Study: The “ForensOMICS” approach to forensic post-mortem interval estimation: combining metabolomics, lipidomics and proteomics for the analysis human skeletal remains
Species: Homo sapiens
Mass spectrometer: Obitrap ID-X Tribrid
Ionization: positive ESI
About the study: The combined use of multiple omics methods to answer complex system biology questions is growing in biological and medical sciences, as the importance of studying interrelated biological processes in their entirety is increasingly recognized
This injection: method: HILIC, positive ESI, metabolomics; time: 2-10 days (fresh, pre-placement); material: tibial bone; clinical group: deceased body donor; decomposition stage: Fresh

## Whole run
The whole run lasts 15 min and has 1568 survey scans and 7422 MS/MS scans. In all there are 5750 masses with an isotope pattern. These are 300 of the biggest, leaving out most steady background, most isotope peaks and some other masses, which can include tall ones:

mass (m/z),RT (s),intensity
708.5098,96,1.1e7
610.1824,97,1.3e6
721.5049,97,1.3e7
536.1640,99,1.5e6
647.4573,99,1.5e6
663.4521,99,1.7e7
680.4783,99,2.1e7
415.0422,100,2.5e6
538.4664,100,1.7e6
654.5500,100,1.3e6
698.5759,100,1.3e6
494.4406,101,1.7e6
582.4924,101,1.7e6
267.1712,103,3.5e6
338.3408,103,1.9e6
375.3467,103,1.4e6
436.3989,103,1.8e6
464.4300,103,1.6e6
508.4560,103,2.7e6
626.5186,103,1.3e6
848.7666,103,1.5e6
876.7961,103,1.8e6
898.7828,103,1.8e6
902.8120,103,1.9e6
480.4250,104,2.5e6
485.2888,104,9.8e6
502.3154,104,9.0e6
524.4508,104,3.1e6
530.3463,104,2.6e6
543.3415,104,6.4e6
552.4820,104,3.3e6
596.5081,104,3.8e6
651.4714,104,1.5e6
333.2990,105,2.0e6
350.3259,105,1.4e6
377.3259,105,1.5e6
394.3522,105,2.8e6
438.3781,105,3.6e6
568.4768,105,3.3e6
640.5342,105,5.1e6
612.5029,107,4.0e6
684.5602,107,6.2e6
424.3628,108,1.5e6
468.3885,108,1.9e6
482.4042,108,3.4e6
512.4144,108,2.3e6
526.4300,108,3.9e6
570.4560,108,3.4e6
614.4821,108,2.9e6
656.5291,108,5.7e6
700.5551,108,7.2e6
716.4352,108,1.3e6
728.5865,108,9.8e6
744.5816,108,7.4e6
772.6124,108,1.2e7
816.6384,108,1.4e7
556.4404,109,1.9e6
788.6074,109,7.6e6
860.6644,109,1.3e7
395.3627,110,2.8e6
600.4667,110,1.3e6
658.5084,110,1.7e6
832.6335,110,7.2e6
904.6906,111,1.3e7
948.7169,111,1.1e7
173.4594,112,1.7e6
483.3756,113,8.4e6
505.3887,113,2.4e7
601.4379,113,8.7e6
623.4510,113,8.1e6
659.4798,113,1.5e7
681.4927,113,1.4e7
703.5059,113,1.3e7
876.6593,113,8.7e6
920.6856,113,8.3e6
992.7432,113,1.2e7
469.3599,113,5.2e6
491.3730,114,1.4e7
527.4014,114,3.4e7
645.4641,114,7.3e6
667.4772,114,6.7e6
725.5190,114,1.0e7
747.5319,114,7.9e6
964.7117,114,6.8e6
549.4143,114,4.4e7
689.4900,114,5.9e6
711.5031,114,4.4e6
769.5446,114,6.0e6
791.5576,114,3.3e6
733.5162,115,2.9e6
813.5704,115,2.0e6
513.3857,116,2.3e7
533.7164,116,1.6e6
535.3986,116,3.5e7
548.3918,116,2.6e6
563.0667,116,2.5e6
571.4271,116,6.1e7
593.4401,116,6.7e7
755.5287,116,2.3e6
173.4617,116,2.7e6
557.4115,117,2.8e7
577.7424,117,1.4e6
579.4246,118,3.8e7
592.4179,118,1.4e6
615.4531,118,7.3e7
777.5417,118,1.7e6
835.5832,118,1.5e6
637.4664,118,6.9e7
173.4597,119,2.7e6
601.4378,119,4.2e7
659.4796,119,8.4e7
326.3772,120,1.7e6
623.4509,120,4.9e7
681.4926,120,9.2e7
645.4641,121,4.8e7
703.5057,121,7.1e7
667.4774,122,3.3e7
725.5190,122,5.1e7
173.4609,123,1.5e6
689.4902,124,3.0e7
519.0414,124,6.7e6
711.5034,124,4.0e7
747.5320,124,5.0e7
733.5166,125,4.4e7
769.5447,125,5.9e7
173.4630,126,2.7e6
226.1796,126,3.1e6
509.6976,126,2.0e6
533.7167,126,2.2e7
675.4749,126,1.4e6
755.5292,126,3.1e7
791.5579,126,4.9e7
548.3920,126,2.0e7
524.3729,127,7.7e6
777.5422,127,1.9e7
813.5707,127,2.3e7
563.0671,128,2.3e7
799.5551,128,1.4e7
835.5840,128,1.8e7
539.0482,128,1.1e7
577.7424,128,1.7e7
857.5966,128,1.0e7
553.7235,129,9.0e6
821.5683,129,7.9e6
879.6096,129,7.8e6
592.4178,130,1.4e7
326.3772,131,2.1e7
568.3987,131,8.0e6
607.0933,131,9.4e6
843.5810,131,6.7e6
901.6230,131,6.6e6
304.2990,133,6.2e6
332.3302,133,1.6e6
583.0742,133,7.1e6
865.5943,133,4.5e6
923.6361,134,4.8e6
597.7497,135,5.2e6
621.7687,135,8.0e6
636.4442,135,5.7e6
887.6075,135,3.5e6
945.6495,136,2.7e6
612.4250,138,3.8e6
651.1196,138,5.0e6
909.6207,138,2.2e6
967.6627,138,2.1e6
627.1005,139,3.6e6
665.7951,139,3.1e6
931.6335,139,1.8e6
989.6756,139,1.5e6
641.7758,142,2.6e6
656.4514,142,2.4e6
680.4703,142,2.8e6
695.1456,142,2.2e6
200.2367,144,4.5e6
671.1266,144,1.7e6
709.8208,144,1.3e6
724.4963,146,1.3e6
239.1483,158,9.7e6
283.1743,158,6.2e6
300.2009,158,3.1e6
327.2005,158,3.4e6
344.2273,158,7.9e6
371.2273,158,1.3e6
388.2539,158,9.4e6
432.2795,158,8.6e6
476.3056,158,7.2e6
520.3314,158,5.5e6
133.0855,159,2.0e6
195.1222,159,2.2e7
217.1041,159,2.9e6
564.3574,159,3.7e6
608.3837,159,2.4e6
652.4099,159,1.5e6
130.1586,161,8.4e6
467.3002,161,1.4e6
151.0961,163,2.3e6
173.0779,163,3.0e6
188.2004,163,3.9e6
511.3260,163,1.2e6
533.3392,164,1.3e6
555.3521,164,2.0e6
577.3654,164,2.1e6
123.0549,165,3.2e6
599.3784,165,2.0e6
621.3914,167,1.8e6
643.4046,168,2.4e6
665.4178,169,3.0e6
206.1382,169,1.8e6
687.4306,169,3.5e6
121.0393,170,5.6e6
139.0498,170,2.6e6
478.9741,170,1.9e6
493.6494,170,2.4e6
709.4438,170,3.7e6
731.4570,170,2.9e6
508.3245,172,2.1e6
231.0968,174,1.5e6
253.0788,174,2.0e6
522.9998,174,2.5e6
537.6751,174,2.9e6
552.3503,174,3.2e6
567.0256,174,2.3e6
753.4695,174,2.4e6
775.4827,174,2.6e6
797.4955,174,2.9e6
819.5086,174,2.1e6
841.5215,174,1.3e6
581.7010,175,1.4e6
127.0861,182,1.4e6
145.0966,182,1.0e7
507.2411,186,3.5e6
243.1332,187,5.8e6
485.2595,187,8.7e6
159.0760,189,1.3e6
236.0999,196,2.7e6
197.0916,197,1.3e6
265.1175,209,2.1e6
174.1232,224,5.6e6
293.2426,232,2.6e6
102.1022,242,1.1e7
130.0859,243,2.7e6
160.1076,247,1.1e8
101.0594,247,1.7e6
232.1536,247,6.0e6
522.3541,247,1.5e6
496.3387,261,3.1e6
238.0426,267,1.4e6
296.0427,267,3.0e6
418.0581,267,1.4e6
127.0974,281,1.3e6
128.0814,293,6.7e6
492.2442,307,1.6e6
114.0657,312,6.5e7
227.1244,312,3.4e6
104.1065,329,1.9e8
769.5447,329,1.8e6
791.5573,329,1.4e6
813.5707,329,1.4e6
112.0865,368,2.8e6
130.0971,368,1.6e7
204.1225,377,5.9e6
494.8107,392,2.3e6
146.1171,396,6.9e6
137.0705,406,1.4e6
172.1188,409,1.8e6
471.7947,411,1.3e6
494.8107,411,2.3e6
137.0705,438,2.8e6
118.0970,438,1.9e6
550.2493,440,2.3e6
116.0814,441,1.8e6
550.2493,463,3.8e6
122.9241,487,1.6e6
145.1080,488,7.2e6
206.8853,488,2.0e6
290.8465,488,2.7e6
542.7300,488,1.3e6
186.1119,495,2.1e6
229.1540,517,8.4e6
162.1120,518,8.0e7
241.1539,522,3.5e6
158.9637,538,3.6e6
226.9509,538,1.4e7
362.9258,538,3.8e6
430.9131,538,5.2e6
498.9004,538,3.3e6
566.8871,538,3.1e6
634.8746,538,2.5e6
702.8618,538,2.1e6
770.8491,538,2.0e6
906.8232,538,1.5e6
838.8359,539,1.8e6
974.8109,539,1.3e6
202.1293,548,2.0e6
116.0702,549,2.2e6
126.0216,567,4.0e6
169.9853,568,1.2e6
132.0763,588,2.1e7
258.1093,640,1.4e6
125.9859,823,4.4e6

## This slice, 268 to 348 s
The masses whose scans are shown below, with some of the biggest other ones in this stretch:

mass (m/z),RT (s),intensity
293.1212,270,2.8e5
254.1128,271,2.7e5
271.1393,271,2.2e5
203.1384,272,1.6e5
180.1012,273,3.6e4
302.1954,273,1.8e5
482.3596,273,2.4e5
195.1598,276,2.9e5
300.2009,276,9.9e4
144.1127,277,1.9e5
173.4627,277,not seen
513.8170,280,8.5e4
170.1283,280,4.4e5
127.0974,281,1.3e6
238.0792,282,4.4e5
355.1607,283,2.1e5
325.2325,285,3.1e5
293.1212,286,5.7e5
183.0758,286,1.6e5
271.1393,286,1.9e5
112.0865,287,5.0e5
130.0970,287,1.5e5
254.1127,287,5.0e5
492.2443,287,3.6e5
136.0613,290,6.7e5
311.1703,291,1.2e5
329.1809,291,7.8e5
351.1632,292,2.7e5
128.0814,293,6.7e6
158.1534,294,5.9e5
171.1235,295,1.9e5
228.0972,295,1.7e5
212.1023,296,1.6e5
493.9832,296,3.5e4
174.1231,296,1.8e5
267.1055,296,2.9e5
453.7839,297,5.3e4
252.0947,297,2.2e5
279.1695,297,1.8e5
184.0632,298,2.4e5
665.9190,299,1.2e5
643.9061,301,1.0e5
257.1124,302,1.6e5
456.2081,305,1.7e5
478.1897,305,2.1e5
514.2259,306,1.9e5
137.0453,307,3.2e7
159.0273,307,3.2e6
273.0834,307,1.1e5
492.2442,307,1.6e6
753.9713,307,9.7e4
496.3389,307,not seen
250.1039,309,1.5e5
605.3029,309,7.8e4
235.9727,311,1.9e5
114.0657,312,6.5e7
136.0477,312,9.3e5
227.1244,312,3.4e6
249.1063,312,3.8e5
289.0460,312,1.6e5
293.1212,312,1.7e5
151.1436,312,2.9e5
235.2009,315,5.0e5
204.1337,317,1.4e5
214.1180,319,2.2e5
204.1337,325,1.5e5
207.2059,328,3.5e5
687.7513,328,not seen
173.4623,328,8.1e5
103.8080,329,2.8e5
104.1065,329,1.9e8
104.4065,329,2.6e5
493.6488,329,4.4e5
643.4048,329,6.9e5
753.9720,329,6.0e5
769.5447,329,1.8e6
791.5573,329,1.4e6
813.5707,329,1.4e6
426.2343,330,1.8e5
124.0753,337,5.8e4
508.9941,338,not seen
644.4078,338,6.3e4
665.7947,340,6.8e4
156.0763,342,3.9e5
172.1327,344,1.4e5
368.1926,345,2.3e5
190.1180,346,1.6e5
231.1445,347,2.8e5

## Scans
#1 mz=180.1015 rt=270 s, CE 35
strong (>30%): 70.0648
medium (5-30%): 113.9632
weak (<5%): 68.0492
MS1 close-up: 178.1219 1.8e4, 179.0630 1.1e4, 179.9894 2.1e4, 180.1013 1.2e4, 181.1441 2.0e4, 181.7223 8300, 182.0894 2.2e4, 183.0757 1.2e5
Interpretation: Ion formula C10H14NO2+; adduct and structure open.
Peak formulas, by exact mass: 68.0492 C4H6N+; 70.0648 C4H8N+
Candidates for C10H13NO2 [M+H]+, with the chance of each: 1-(furan-2-yl)-2-pyrrolidin-2-ylethanone, O=C(CC1CCCN1)c1ccco1 0.11; not listed 0.89

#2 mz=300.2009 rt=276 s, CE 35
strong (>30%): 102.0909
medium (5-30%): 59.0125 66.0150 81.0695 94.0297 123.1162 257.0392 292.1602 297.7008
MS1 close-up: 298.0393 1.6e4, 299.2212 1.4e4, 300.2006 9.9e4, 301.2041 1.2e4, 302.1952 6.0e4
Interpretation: Tentative composition C12H30NO7+. This spectrum alone may not be enough to confirm it.
Peak formulas, by exact mass: 59.0125 C2H3O2+; 81.0695 C6H9+; 123.1162 C9H15+

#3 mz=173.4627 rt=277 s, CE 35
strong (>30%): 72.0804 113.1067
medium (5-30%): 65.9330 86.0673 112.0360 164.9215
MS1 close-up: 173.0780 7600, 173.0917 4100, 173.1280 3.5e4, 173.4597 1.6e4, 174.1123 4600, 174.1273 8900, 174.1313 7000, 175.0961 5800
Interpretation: No annotation. The spectrum may be mixed.

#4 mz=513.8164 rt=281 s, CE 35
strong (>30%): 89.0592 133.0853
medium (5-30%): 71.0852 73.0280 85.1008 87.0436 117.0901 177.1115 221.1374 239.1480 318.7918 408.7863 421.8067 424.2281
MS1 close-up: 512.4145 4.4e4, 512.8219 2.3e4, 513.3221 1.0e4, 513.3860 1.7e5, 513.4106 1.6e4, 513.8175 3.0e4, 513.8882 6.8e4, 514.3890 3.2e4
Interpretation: No annotation. The spectrum may be mixed.

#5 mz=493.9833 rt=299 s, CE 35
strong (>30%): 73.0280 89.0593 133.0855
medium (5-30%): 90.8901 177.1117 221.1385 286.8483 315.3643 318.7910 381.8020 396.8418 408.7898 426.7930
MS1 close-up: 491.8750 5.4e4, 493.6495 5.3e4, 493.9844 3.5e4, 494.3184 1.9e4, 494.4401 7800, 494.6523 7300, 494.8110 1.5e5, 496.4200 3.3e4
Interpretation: Not annotated. The spectrum may be mixed.

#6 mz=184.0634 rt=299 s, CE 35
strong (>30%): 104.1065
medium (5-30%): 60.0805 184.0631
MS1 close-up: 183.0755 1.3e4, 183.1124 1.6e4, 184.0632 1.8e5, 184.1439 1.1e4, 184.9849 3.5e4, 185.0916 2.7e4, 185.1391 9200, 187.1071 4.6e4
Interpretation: [M+H]+ of C5H13NO4S, probably choline sulfate, C[N+](C)(C)CCOS(=O)(=O)[O-].
Peak formulas, by exact mass: 60.0805 C3H10N+ protonated trimethylamine; 104.1065 C5H14NO+ choline; 184.0631 precursor
Candidates for C5H13NO4S [M+H]+, with the chance of each: choline sulfate, C[N+](C)(C)CCOS(=O)(=O)[O-] 0.82; not listed 0.18

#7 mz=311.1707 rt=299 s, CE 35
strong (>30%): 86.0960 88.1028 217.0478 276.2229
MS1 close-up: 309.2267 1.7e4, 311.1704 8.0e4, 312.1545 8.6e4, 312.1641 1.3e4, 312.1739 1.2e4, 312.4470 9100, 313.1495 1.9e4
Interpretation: Ion formula C14H23N4O4+; adduct and structure open. A better scan would help confirm this. Some main peaks are unassigned, so the spectrum may be mixed.

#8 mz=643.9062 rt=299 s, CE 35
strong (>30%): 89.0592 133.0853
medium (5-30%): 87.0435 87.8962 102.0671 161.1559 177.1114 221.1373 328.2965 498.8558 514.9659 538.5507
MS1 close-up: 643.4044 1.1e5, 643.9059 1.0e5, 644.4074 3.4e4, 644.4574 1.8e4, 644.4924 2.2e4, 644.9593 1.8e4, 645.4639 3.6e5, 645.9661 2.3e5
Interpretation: No annotation. The spectrum may be mixed.

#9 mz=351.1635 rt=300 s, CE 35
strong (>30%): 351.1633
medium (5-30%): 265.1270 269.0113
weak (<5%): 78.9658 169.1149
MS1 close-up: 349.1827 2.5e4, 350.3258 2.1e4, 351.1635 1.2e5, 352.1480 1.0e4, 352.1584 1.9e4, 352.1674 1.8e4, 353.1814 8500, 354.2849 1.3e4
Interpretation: Ion formula C14H24N4NaO5+; adduct and structure open. Another ion of the same compound would help confirm this.

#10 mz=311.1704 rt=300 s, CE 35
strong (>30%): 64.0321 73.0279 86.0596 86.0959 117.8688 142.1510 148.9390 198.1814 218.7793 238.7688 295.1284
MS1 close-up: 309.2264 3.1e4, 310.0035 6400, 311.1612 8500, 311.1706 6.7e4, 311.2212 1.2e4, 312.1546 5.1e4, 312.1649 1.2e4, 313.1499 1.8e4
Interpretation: Ion formula C14H23N4O4+; adduct and structure open. A better scan would help confirm this. Some main peaks are unassigned, so the spectrum may be mixed.

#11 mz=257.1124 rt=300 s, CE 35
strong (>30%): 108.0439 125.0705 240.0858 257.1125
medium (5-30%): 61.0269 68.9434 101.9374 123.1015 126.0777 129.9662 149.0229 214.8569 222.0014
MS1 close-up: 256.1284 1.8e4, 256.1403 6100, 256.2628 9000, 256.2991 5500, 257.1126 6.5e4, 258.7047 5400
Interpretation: Tentatively 1-(beta-Ribofuranosyl)-1,4-dihydronicotinamide, NC(=O)C1=CN(C2OC(CO)C(O)C2O)C=CC1 (C11H16N2O5, [M+H]+).
Peak formulas, by exact mass: 108.0439 C6H6NO+; 125.0705 C6H9N2O+; 149.0229 C8H5O3+; 240.0858 C11H14NO5+; 257.1125 precursor
Candidates for C11H16N2O5 [M+H]+, with the chance of each: 1-(beta-Ribofuranosyl)-1,4-dihydronicotinamide, NC(=O)C1=CN(C2OC(CO)C(O)C2O)C=CC1 0.55; NC(=O)C1=CN(C2(O)COC(CO)C2O)C=CC1 0.03; not listed 0.42

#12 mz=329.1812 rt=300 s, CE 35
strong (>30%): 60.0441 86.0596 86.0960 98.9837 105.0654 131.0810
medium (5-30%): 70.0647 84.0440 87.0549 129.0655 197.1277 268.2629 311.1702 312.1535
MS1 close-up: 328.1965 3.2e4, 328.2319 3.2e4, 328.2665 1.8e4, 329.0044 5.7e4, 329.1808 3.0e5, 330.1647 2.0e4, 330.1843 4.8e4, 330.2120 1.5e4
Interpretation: C14H25N4O5+; most likely C14H24N4O5 as [M+H]+. No structure assigned.
Peak formulas, by exact mass: 60.0441 C2H6NO+; 70.0647 C4H8N+; 84.0440 C4H6NO+; 86.0596 C4H8NO+; 86.0960 C5H12N+; 87.0549 C3H7N2O+; 105.0654 C3H9N2O2+; 129.0655 C5H9N2O2+; 131.0810 C5H11N2O2+; 197.1277 C10H17N2O2+; 311.1702 C14H23N4O4+; 312.1535 C14H22N3O5+

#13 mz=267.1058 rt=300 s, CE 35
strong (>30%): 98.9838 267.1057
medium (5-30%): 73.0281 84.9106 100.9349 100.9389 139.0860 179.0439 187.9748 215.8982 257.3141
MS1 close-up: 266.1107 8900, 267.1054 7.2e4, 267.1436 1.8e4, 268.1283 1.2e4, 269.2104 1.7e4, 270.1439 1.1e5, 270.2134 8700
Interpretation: Tentative composition C9H16N4NaO4+. Another ion of the same compound would help confirm this.
Peak formulas, by exact mass: 73.0281 C3H5O2+; 139.0860 C7H11N2O+; 179.0439 C8H7N2O3+; 267.1057 precursor

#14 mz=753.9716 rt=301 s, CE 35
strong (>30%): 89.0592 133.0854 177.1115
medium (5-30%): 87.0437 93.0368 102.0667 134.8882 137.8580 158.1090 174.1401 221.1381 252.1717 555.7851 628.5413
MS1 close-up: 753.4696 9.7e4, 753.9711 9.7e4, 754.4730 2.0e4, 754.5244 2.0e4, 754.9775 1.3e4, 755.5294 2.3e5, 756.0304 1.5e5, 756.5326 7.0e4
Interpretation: Unassigned. The spectrum may be mixed.

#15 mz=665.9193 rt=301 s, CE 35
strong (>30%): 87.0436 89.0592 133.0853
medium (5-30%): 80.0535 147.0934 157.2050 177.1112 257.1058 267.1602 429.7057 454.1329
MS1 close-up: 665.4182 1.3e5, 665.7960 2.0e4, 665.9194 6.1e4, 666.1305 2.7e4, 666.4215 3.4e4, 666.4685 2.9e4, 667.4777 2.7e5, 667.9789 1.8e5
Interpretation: Unassigned. The spectrum may be mixed.

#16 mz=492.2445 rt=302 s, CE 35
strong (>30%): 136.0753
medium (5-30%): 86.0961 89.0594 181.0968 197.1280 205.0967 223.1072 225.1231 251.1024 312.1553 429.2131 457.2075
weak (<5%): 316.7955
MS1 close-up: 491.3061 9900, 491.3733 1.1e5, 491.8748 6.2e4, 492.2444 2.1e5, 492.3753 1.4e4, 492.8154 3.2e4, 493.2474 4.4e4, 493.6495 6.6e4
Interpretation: C23H34N5O7+; most likely C23H33N5O7 as [M+H]+. No structure assigned.
Peak formulas, by exact mass: 86.0961 C5H12N+; 89.0594 C4H9O2+; 136.0753 C8H10NO+; 181.0968 C9H13N2O2+; 197.1280 C10H17N2O2+; 205.0967 C11H13N2O2+; 223.1072 C11H15N2O3+; 225.1231 C11H17N2O3+; 251.1024 C12H15N2O4+; 457.2075 C23H29N4O6+
Candidates for C23H33N5O7 [M+H]+, with the chance of each: CC(C)CC(NC(=O)C1CCC(=O)N1)C(=O)NC(CO)C(=O)NC(Cc1ccc(O)cc1)C(N)=O (in silico) 0.14; not listed 0.86

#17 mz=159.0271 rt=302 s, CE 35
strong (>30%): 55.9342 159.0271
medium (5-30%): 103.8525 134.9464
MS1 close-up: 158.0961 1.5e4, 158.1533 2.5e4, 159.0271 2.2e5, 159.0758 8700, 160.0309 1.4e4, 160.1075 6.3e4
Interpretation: Ion formula C5H4N4NaO+; adduct and structure open. Another ion of the same compound would help confirm this.

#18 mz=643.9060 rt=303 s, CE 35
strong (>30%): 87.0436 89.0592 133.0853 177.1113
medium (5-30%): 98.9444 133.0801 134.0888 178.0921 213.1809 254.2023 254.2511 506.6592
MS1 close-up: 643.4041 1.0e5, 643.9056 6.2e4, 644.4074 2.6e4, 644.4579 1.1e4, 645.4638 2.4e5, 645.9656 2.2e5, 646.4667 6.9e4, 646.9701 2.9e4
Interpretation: No confident match or formula. The spectrum may be mixed.

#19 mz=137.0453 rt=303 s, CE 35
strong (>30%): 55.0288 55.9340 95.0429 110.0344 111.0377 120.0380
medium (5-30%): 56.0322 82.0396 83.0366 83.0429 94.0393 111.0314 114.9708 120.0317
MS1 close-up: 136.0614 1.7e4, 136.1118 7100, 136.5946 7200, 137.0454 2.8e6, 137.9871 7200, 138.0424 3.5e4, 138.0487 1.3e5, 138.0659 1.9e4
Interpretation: Elutes with scan 17, and the two masses fit one molecule, C5H4N4O, as [M+Na]+ there and [M+H]+ here. That would make the ion C5H5N4O+.

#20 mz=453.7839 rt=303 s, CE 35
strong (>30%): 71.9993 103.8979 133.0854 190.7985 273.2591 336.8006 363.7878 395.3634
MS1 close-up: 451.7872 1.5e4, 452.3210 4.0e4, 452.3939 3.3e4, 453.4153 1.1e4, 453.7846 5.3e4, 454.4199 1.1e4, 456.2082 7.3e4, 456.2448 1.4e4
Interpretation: Reads as inorganic or metal-containing ion. A better scan would help confirm this.

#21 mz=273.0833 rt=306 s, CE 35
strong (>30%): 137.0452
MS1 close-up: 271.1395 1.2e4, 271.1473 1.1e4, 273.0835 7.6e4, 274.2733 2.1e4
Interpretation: Appears at about the same time as scan 17, and together they fit one molecule, C5H4N4O, as [M+Na]+ there and [2M+H]+ here. The ion is then C10H9N8O2+.
Peak formulas, by exact mass: 137.0452 C5H5N4O+

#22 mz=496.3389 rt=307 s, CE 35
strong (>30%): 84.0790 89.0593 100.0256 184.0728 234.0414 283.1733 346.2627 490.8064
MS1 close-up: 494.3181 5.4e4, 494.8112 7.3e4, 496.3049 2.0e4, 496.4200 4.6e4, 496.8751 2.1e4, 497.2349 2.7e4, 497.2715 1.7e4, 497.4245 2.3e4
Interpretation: Tentative composition C24H51NO7P+.

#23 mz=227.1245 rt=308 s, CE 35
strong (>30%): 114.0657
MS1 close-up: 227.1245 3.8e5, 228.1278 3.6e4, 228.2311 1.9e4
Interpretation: Ion formula C8H15N6O2+; adduct and structure open.
Peak formulas, by exact mass: 114.0657 C4H8N3O+

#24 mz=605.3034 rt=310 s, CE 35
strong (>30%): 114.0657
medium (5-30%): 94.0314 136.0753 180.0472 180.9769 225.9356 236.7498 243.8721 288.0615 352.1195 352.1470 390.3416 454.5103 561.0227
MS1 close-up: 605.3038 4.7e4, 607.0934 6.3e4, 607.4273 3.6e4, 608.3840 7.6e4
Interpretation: No confident match or formula.

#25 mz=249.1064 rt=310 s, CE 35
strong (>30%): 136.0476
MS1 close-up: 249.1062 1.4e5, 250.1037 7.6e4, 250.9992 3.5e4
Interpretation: Ion formula C8H14N6NaO2+; adduct and structure open. Another ion of the same compound would help confirm this.
Peak formulas, by exact mass: 136.0476 C4H7N3NaO+

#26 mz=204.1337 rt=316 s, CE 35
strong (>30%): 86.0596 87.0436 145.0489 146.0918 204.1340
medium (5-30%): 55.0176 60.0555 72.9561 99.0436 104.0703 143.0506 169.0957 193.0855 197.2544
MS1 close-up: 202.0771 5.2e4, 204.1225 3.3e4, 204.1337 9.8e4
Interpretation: Ion formula C8H18N3O3+; adduct and structure open.
Peak formulas, by exact mass: 55.0176 C3H3O+; 86.0596 C4H8NO+; 87.0436 C4H7O2+; 99.0436 C5H7O2+; 104.0703 C4H10NO2+; 146.0918 C5H12N3O2+; 169.0957 C8H13N2O2+; 204.1340 precursor
Candidates for C8H17N3O3 [M+H]+, with the chance of each: NC(N)=NCCCC(=O)OCCCO (in silico) 0.07; CC(O)COC(=O)CCCN=C(N)N (in silico) 0.03; not listed 0.90

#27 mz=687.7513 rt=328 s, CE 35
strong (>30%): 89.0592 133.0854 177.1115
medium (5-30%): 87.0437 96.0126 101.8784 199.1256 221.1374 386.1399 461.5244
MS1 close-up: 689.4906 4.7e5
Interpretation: Unassigned.

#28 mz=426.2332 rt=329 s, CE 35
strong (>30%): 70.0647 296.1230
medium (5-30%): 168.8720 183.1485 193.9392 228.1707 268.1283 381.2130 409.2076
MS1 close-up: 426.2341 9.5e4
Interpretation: No annotation.

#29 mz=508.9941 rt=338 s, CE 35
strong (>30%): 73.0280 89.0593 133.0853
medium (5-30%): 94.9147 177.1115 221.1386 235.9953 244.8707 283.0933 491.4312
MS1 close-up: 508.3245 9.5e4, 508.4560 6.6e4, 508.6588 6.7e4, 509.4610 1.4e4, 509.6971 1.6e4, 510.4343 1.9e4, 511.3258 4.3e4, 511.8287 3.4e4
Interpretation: No annotation.

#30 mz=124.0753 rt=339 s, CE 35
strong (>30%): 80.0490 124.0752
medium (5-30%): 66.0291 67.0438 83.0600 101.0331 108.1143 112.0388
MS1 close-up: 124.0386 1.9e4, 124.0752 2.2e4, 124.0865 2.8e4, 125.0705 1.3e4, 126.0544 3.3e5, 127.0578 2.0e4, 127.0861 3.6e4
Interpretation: Ion formula C7H10NO+; adduct and structure open.
Peak formulas, by exact mass: 80.0490 C5H6N+; 124.0752 precursor

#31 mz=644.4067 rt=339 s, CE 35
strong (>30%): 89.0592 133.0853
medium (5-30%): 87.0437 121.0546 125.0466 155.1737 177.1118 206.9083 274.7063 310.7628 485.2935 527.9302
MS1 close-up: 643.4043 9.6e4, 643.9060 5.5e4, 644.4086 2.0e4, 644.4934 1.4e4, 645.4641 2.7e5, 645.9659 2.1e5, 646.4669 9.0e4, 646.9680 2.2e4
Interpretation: Unassigned. The spectrum may be mixed.

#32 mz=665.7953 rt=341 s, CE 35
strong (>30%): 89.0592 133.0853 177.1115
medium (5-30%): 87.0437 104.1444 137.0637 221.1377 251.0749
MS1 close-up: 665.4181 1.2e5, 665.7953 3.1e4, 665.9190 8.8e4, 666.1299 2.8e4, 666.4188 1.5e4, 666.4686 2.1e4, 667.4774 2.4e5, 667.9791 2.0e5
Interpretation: Not annotated. The spectrum may be mixed.

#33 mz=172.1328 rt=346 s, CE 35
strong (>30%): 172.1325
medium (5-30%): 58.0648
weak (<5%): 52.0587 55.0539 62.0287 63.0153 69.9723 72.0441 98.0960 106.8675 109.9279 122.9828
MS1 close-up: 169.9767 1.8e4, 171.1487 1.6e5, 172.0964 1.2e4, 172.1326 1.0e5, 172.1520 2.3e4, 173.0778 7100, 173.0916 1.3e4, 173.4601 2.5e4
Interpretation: Ion formula C9H18NO2+; adduct and structure open.
Peak formulas, by exact mass: 55.0539 C4H7+; 58.0648 C3H8N+; 72.0441 C3H6NO+; 98.0960 C6H12N+; 172.1325 precursor
Candidates for C9H17NO2 [M+H]+, with the chance of each: ethyl (3S)-1-methylpiperidine-3-carboxylate, CCOC(=O)C1CCCN(C)C1 0.12; not listed 0.88

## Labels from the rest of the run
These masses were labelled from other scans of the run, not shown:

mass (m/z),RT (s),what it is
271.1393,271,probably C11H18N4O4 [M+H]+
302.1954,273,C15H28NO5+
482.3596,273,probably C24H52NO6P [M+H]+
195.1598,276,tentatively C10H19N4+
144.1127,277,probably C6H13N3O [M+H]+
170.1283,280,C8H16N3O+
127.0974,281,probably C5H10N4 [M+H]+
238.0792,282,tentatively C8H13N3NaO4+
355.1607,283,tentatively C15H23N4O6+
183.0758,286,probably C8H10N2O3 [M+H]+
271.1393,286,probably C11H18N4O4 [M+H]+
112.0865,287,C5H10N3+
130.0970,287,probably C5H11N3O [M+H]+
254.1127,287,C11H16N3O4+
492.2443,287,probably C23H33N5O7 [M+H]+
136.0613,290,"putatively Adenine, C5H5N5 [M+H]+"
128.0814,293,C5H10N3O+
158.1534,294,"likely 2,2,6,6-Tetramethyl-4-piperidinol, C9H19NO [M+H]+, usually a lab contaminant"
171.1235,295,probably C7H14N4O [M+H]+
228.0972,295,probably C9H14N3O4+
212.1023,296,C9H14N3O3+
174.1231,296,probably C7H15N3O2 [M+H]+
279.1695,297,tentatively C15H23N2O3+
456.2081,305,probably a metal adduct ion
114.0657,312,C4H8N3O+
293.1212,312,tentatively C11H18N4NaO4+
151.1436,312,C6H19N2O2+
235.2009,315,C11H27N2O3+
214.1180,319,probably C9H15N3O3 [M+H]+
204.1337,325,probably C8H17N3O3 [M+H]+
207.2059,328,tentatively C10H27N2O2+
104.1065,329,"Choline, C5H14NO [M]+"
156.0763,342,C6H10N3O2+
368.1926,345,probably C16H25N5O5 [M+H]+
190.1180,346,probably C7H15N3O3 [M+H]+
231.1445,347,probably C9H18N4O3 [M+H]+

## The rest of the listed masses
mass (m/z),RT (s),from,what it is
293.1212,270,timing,probably [M+Na]+ of the molecule that gives 271.1393 (C11H18N4O4)
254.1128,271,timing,probably [M+H-NH3]+ of the molecule that gives 271.1393 (C11H18N4O4)
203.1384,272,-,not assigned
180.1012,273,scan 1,C10H14NO2+
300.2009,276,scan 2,tentatively C12H30NO7+
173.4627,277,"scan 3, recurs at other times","not assigned (perhaps background, or a peak's tail)"
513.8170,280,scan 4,not assigned
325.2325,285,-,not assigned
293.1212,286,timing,probably [M+Na]+ of the molecule that gives 271.1393 (C11H18N4O4)
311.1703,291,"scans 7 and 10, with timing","C14H23N4O4+, probably an in-source fragment of the molecule that gives 329.1809 (C14H24N4O5)"
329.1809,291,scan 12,probably C14H24N4O5 [M+H]+
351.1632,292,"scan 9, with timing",probably [M+Na]+ of the molecule that gives 329.1809 (C14H24N4O5)
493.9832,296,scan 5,not assigned
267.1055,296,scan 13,tentatively C9H16N4NaO4+
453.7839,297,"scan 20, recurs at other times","probably an inorganic or metal-containing ion (perhaps background, or a peak's tail)"
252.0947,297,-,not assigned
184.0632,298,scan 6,"likely choline sulfate, C5H13NO4S [M+H]+"
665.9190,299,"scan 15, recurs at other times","not assigned (perhaps background, or a peak's tail)"
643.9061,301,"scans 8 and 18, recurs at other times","not assigned (perhaps background, or a peak's tail)"
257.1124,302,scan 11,"tentatively 1-(beta-Ribofuranosyl)-1,4-dihydronicotinamide, C11H16N2O5 [M+H]+"
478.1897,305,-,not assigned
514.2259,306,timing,probably [M+Na]+ of the molecule that gives 492.2442 (C23H33N5O7)
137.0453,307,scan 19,"probably C5H5N4O+ (the spectrum may be mixed), which with 159.0273 and 273.0834 fits [M+H]+ of C5H4N4O"
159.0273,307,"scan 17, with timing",probably [M+Na]+ of the molecule that gives 137.0453 (C5H4N4O)
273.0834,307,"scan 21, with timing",probably [2M+H]+ of the molecule that gives 137.0453 (C5H4N4O)
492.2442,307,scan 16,probably C23H33N5O7 [M+H]+
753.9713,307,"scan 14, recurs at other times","not assigned (perhaps background, or a peak's tail)"
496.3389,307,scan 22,"tentatively C24H51NO7P+ (not in the survey scan, so doubtful)"
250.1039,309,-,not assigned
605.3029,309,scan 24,not assigned
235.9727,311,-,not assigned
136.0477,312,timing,probably [M+Na]+ of the molecule that gives 114.0657 (C4H7N3O)
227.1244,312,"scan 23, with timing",probably [2M+H]+ of the molecule that gives 114.0657 (C4H7N3O)
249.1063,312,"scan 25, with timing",probably [2M+Na]+ of the molecule that gives 114.0657 (C4H7N3O)
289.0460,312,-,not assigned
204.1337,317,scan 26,C8H18N3O3+
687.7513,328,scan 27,not assigned
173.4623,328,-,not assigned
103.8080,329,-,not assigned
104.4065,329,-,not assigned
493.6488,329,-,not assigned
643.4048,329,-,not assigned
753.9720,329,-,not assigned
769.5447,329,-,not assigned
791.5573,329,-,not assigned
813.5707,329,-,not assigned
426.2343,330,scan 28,not assigned
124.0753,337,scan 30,C7H10NO+
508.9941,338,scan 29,not assigned
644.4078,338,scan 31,not assigned
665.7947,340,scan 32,not assigned
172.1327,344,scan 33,C9H18NO2+

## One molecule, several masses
- At 271 s, 3 masses probably come from one molecule, C11H18N4O4: 271.1393 [M+H]+, 293.1212 [M+Na]+ and 254.1128 [M+H-NH3]+.
- At 286 s, 2 masses probably come from one molecule, C11H18N4O4: 271.1393 [M+H]+ and 293.1212 [M+Na]+.
- At 291 s, 3 masses probably come from one molecule, C14H24N4O5: 329.1809 [M+H]+, 351.1632 [M+Na]+ and 311.1703 fragment.
- At 307 s, 2 masses probably come from one molecule, C23H33N5O7: 492.2442 [M+H]+ and 514.2259 [M+Na]+.
- At 307 s, 3 masses probably come from one molecule, C5H4N4O: 137.0453 [M+H]+, 159.0273 [M+Na]+ and 273.0834 [2M+H]+.
- At 312 s, 4 masses probably come from one molecule, C4H7N3O: 114.0657 [M+H]+, 136.0477 [M+Na]+, 227.1244 [2M+H]+ and 249.1063 [2M+Na]+.